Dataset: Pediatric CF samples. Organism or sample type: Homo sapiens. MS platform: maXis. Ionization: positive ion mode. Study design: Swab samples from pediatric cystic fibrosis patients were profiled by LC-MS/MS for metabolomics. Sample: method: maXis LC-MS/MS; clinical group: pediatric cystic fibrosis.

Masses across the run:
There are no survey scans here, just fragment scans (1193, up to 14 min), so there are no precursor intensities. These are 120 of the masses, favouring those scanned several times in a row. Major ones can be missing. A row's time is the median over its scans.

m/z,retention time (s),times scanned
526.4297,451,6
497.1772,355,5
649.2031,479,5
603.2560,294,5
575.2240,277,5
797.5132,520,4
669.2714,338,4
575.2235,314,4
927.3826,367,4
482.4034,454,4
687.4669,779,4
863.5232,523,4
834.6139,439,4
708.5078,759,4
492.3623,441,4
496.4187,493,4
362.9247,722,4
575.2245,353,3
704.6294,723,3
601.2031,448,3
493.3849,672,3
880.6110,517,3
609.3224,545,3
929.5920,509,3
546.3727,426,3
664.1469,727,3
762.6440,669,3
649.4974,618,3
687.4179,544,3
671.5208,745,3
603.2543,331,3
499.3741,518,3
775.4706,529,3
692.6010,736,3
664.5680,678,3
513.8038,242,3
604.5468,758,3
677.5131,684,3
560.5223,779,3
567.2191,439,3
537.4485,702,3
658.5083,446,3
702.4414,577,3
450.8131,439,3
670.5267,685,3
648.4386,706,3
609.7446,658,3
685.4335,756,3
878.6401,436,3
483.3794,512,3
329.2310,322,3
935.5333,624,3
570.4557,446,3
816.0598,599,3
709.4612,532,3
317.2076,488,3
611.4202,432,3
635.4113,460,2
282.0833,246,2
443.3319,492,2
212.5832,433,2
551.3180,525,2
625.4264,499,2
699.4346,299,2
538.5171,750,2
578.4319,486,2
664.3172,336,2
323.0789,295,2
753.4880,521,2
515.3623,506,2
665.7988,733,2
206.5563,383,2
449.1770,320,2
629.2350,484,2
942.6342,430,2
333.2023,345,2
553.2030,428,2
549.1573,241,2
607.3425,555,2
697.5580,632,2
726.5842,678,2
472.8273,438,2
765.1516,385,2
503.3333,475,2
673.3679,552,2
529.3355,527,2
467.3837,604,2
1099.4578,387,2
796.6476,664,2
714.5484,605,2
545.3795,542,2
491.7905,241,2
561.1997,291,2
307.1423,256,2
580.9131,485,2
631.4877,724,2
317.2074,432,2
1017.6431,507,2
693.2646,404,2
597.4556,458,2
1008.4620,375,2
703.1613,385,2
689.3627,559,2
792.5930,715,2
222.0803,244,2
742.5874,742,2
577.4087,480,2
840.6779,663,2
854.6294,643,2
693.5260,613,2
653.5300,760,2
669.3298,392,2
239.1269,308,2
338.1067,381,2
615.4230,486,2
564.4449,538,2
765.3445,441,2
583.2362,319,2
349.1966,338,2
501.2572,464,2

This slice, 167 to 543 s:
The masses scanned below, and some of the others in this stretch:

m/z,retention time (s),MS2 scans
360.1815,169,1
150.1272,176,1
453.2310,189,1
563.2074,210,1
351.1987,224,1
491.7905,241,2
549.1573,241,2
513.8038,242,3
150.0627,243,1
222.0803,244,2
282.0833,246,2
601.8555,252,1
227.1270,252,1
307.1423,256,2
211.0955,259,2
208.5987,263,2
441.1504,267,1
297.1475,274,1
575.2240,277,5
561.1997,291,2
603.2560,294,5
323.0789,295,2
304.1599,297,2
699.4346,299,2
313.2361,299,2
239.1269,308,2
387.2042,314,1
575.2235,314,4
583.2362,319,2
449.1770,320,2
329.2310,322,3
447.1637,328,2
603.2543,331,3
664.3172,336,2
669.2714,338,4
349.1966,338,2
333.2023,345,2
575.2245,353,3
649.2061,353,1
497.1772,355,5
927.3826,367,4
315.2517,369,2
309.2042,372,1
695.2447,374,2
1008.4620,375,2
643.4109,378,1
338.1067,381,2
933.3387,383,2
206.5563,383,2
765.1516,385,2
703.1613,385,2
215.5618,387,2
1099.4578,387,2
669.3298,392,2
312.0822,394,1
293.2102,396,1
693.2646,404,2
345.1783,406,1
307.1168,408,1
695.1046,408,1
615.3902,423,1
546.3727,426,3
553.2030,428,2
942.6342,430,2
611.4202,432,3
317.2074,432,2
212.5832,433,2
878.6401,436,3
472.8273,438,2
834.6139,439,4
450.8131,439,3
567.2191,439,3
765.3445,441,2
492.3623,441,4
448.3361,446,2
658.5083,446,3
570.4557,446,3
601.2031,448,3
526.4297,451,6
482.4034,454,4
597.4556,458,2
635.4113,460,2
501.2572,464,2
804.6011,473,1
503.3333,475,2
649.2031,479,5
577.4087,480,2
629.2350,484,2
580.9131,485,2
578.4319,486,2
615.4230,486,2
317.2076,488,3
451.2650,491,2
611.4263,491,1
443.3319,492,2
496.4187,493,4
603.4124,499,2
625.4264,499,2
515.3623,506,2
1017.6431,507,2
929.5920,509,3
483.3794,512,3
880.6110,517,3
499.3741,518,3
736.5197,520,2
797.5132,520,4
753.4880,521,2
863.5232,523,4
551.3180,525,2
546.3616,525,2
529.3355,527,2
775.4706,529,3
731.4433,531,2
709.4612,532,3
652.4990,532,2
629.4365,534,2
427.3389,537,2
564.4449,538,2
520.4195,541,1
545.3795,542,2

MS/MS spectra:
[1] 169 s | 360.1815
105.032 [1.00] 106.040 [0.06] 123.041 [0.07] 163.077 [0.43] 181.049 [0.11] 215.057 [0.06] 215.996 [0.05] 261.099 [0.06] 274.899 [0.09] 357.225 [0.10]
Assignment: Ion formula probably C20H26NO5+. A better scan would help confirm this. Estimated probability 0.89.

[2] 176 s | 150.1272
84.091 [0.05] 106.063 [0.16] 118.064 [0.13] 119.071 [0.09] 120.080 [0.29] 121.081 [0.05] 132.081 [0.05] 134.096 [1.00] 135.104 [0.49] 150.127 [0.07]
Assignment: The ion is C10H16N+. A better scan would help confirm this. Estimated probability 0.98.

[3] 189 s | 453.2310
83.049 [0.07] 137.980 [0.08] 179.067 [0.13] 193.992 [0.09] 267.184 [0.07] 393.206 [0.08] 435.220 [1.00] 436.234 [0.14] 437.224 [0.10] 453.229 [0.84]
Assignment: Losses from the precursor: H2O to 435.220. Formula candidates: C19H34N4NaO7+, score 0.22.

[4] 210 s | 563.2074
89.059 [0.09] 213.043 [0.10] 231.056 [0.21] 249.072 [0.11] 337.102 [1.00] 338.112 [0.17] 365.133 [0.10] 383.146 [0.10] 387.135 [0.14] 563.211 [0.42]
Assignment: Fragments with one fitting formula: 89.059 C4H9O2+.

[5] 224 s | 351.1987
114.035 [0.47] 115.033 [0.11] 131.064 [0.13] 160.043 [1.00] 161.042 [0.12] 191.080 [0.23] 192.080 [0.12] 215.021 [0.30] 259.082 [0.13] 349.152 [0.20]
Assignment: Ion formula probably C15H28N4NaO4+. This ion alone may not settle the call. Some main peaks are unassigned, so the spectrum may be mixed.

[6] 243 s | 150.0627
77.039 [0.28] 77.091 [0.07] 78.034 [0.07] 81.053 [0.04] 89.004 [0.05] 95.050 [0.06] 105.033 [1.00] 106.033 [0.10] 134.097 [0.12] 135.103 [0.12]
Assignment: No annotation.

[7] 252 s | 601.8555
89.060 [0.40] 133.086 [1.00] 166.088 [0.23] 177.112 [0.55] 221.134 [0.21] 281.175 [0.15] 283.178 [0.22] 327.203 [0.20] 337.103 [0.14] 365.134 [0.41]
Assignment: Fragments with one fitting formula: 133.086 C6H13O3+, 89.060 C4H9O2+.

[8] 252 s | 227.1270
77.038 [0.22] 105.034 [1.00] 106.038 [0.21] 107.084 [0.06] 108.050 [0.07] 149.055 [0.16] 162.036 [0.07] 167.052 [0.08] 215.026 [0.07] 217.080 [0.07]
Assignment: Ion formula probably C12H19O4+. Estimated probability 0.67.

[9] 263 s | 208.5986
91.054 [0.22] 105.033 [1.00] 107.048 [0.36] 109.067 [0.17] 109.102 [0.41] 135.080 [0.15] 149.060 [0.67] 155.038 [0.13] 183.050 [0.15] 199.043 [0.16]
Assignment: Unknown.

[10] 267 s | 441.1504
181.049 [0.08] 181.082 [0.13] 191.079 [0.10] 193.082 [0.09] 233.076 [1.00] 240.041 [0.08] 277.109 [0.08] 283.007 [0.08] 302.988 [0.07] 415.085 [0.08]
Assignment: Ion formula probably C22H26NaO8+. A better scan would help confirm this. Some main peaks are unassigned, so the spectrum may be mixed.

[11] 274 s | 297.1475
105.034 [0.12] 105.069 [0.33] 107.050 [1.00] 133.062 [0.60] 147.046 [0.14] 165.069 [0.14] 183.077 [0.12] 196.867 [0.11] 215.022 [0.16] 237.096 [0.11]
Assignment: The ion is C19H21O3+.

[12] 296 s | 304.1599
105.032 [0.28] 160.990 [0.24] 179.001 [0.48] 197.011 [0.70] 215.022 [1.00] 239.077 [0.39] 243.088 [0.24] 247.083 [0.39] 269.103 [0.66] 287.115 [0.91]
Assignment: Unassigned.

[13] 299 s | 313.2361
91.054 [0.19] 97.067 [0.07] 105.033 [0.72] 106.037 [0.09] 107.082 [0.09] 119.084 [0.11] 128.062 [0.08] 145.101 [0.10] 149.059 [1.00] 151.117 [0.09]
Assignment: Assigned ions: 149.059 C9H9O2+, 105.033 C7H5O+, 91.054 C7H7+. Ion formula probably C18H33O4+. Estimated probability 0.85.

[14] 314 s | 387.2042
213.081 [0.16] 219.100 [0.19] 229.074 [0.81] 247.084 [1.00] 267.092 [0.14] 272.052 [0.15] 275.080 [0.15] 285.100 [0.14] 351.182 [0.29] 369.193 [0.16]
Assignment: Losses from the precursor: H2O to 369.193, 2 H2O to 351.182.

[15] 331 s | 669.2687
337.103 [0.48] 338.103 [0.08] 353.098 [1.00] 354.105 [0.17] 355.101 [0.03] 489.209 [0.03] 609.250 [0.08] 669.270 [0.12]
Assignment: Ion formula probably C30H46NaO15+. Estimated probability 0.69.

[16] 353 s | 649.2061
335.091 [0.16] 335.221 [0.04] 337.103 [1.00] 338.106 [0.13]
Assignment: Formula candidates: C26H37N2O17+, score 0.32.

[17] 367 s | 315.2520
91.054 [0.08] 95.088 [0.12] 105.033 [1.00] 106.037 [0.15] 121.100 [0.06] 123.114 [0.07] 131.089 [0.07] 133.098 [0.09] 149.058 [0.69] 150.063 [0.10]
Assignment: Ion formula probably C18H35O4+. Estimated probability 0.66.

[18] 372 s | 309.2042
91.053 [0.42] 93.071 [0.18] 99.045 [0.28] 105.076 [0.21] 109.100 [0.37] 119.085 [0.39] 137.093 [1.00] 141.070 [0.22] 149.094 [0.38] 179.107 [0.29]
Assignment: Fragment formulas: 179.107 C11H15O2+, 141.070 C11H9+, 119.085 C9H11+, 109.100 C8H13+, 91.053 C7H7+. Ion formula probably C18H29O4+. Some main peaks are unassigned, so the spectrum may be mixed.

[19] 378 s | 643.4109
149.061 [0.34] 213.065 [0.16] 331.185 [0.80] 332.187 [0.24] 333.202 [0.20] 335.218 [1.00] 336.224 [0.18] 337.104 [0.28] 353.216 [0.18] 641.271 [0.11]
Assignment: Not annotated.

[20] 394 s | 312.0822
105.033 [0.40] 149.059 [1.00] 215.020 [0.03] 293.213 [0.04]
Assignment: Formula candidates: C15H13F3NO3+, score 0.15.

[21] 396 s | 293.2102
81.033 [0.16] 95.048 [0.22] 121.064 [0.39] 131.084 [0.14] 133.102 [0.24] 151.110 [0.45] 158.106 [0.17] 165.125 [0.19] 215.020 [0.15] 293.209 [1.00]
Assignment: Ion formula probably C18H29O3+.

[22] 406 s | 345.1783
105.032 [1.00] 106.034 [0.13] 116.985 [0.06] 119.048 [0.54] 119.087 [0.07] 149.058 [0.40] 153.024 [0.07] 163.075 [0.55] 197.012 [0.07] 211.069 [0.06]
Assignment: Ion formula probably C15H31NaO5P+. This ion alone may not settle the call. Estimated probability 0.69.

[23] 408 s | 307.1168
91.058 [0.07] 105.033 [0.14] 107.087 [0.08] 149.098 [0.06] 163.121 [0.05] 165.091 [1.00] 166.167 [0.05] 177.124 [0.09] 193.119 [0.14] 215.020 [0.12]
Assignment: Ion formula probably C16H19O6+. Estimated probability 0.77.

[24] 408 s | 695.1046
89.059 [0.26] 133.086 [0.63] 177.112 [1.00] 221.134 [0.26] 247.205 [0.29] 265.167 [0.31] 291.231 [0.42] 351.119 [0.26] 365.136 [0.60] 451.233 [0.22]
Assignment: Fragments with one fitting formula: 133.086 C6H13O3+, 89.059 C4H9O2+.

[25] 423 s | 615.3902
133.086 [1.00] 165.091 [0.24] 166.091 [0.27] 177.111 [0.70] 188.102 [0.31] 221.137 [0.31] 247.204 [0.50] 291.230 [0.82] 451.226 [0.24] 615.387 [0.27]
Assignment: Fragments with one fitting formula: 133.086 C6H13O3+.

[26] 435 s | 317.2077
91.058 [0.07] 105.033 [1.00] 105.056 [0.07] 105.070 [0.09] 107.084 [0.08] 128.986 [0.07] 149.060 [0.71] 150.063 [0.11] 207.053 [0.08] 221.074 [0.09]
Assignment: Fragment formulas: 149.060 C9H9O2+, 105.070 C8H9+, 105.033 C7H5O+. Ion formula probably C18H30NaO3+. Estimated probability 0.66.

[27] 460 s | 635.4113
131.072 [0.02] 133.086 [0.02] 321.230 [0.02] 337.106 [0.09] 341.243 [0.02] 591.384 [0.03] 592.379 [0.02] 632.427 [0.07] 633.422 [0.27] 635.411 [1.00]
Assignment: Fragments with one fitting formula: 133.086 C6H13O3+.

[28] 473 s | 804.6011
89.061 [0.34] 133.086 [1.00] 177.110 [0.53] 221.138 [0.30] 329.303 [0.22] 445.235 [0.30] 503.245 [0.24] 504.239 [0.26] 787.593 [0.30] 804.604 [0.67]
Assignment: Fragments with one fitting formula: 133.086 C6H13O3+.

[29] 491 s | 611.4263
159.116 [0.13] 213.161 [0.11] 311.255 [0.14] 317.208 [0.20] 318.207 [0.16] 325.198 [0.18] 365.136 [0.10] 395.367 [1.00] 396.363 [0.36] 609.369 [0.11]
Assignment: Ion formula probably C36H60NaO6+. Estimated probability 0.72.

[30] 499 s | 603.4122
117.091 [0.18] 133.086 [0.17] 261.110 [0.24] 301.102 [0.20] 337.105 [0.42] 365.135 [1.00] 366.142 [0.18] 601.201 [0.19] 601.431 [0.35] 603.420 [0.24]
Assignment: Fragments with one fitting formula: 133.086 C6H13O3+, 117.091 C6H13O2+.

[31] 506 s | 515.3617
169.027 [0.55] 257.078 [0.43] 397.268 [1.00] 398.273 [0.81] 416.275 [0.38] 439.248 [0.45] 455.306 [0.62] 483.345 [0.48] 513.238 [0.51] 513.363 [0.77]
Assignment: Not annotated.

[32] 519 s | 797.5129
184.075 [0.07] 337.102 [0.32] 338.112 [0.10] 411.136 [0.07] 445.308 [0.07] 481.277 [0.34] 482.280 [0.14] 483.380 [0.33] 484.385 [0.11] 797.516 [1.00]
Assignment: No confident match or formula.

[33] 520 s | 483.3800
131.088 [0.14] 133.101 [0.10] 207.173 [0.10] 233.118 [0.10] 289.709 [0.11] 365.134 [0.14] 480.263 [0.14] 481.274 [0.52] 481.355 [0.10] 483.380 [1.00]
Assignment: Fragments with one fitting formula: 133.101 C10H13+.

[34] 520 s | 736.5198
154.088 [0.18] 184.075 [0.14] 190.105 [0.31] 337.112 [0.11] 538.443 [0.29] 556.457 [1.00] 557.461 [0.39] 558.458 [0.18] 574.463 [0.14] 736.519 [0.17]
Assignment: Losses from the precursor: C6H12O6 to 556.457. Likely formula C38H73NO12 ([M+H]+, ion C38H74NO12+). Estimated probability 0.77.
Possible structures for C38H73NO12 [M+H]+ (probability): CCCCCCCCCCCCCCCCCCCCCCC(O)C(=O)NC(COC1OC(CO)C(O)C(O)C1O)C(O)C(O)CCCC(=O)O (in silico): 13%; none of these: 87%

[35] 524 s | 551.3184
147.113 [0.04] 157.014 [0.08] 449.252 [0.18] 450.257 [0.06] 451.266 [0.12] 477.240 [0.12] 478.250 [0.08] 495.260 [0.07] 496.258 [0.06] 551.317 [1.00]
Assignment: Ion formula probably C28H48NaO9+. This ion alone may not settle the call.

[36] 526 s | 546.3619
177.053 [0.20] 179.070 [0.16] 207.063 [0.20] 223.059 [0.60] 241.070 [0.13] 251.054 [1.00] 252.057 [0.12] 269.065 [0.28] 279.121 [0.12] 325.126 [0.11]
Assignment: Likely formula C28H48O9 ([M+NH4]+, ion C28H52NO9+). Estimated probability 0.87.

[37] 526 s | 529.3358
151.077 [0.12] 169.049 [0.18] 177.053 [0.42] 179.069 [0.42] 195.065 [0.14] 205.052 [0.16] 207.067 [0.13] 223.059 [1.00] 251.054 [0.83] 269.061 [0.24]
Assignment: Comes out with scan 36, and together they fit one molecule, C28H48O9, as [M+NH4]+ there and [M+H]+ here. That would make the ion C28H49O9+.

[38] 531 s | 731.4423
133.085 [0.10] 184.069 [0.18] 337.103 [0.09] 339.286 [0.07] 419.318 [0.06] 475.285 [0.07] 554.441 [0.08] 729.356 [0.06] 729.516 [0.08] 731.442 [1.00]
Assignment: No annotation.

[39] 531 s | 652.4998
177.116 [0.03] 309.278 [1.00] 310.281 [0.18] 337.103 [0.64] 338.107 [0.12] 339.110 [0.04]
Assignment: [M+NH4]+ of C34H66O10; a weak lead is CCCCCCCCC=CCCCCCCCC(=O)OCCOCCOCCOCCOCCOCCOCCOCCO or something close to it. Estimated probability 0.59. Likely class: Fatty Acyls.

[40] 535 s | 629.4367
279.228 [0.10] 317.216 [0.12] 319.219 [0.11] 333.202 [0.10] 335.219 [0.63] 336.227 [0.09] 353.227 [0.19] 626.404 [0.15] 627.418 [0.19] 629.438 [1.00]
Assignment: Unassigned.

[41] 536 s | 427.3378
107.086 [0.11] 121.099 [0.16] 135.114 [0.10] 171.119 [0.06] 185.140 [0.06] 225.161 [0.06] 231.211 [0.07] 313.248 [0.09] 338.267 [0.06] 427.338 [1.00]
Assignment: Fragments with one fitting formula: 107.086 C8H11+.

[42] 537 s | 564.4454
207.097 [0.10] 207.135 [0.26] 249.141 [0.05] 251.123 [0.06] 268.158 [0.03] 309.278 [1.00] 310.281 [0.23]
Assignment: [M+NH4]+ of C30H58O8; a weak lead is CCCCCCCCC=CCCCCCCCC(=O)OCCOCCOCCOCCOCCOCCO or something close to it. Estimated probability 0.64.

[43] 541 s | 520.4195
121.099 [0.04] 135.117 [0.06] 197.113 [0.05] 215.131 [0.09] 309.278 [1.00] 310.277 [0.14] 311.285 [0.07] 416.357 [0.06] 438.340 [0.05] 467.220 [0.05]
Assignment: The ion is C28H58NO7+. A better scan would help confirm this. Some main peaks are unassigned, so the spectrum may be mixed.

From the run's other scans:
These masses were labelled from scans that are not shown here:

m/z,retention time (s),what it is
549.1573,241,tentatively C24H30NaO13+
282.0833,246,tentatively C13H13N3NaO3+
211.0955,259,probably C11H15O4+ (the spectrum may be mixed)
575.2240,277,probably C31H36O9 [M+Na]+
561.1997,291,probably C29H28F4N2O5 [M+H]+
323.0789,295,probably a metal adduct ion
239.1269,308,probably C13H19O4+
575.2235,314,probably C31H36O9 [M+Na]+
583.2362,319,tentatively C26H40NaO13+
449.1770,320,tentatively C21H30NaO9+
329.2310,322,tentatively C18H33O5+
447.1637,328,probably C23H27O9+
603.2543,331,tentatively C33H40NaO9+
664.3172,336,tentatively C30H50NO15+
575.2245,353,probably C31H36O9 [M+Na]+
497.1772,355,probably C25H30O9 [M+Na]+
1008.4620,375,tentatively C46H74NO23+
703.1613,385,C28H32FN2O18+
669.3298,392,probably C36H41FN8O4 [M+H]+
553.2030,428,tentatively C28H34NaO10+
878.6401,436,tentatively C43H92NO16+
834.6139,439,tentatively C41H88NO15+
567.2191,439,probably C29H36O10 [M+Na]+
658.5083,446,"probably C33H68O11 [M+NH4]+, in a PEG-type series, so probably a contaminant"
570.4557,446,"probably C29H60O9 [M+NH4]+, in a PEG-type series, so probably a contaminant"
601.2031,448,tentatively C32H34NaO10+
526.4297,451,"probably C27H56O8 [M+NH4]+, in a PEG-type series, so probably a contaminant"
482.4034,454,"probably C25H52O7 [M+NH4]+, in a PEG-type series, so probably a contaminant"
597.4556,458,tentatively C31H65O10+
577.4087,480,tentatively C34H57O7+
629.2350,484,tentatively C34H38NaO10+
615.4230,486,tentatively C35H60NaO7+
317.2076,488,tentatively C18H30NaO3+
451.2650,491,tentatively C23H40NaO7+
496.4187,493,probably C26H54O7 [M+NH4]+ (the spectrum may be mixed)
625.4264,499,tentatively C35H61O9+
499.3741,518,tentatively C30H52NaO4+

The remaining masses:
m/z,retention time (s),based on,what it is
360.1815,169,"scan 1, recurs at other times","tentatively C20H26NO5+ (perhaps background, or a peak's tail)"
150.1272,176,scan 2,probably C10H16N+
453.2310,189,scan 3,unknown
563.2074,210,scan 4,unknown
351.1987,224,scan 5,tentatively C15H28N4NaO4+ (the spectrum may be mixed)
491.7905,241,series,"probably an ethoxylated polymer, one of a series 44.026 Da apart in neutral mass"
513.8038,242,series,"probably an ethoxylated polymer, one of a series 44.026 Da apart in neutral mass"
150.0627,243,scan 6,unknown
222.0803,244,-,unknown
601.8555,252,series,"probably an ethoxylated polymer, one of a series 44.026 Da apart in neutral mass"
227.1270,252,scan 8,tentatively C12H19O4+
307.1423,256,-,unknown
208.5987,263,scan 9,unknown
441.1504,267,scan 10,tentatively C22H26NaO8+ (the spectrum may be mixed)
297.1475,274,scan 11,probably C19H21O3+
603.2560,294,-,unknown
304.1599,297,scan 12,unknown
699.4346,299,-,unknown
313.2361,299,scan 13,tentatively C18H33O4+
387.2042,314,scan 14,unknown
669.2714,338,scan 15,tentatively C30H46NaO15+
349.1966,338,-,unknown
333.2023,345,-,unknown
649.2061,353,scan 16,unknown
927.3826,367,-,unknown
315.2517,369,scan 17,tentatively C18H35O4+
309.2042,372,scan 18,tentatively C18H29O4+ (the spectrum may be mixed)
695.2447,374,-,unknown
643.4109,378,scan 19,unknown
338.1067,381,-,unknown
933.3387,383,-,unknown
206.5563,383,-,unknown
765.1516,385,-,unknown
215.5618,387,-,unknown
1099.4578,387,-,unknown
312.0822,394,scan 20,unknown
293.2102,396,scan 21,tentatively C18H29O3+
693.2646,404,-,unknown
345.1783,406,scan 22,tentatively C15H31NaO5P+
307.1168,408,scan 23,tentatively C16H19O6+
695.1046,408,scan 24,unknown
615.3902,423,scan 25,unknown
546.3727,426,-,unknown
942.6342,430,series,"probably an ethoxylated polymer, one of a series 44.026 Da apart in neutral mass"
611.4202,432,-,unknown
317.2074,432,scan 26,tentatively C18H30NaO3+
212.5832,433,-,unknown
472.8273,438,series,"probably an ethoxylated polymer, one of a series 44.026 Da apart in neutral mass"
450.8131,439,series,"probably an ethoxylated polymer, one of a series 44.026 Da apart in neutral mass"
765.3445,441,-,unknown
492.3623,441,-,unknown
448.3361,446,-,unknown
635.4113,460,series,"probably an ethoxylated polymer, one of a series 44.026 Da apart in neutral mass"
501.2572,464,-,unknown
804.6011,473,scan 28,unknown
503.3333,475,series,"probably an ethoxylated polymer, one of a series 44.026 Da apart in neutral mass"
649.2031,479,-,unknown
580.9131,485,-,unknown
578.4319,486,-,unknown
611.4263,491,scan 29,tentatively C36H60NaO6+
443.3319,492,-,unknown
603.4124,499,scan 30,unknown
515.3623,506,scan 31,unknown
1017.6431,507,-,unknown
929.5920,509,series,"probably an ethoxylated polymer, one of a series 44.026 Da apart in neutral mass"
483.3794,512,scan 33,unknown
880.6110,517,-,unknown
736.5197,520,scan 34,probably C38H73NO12 [M+H]+
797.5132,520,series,"probably an ethoxylated polymer, one of a series 44.026 Da apart in neutral mass"
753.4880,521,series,"probably an ethoxylated polymer, one of a series 44.026 Da apart in neutral mass"
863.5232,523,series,"probably an ethoxylated polymer, one of a series 44.026 Da apart in neutral mass"
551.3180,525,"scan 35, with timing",probably [M+Na]+ of the molecule that gives 546.3616 (C28H48O9)
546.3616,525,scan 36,probably C28H48O9 [M+NH4]+
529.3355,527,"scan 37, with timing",probably [M+H]+ of the molecule that gives 546.3616 (C28H48O9)
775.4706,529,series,"probably an ethoxylated polymer, one of a series 44.026 Da apart in neutral mass"
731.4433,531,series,"probably an ethoxylated polymer, one of a series 44.026 Da apart in neutral mass"
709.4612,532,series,"probably an ethoxylated polymer, one of a series 44.026 Da apart in neutral mass"
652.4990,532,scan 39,"tentatively CCCCCCCCC=CCCCCCCCC(=O)OCCOCCOCCOCCOCCOCCOCCOCCO or an isomer, C34H66O10 [M+NH4]+, usually a lab contaminant"
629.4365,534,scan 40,unknown
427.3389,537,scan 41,unknown
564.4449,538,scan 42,"tentatively CCCCCCCCC=CCCCCCCCC(=O)OCCOCCOCCOCCOCCOCCO or an isomer, C30H58O8 [M+NH4]+, usually a lab contaminant"
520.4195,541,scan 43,probably C28H58NO7+ (the spectrum may be mixed)
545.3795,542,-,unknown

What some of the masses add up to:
- At 525 s, 3 masses probably come from one molecule, C28H48O9: 546.3616 [M+NH4]+, 529.3355 [M+H]+ and 551.3180 [M+Na]+.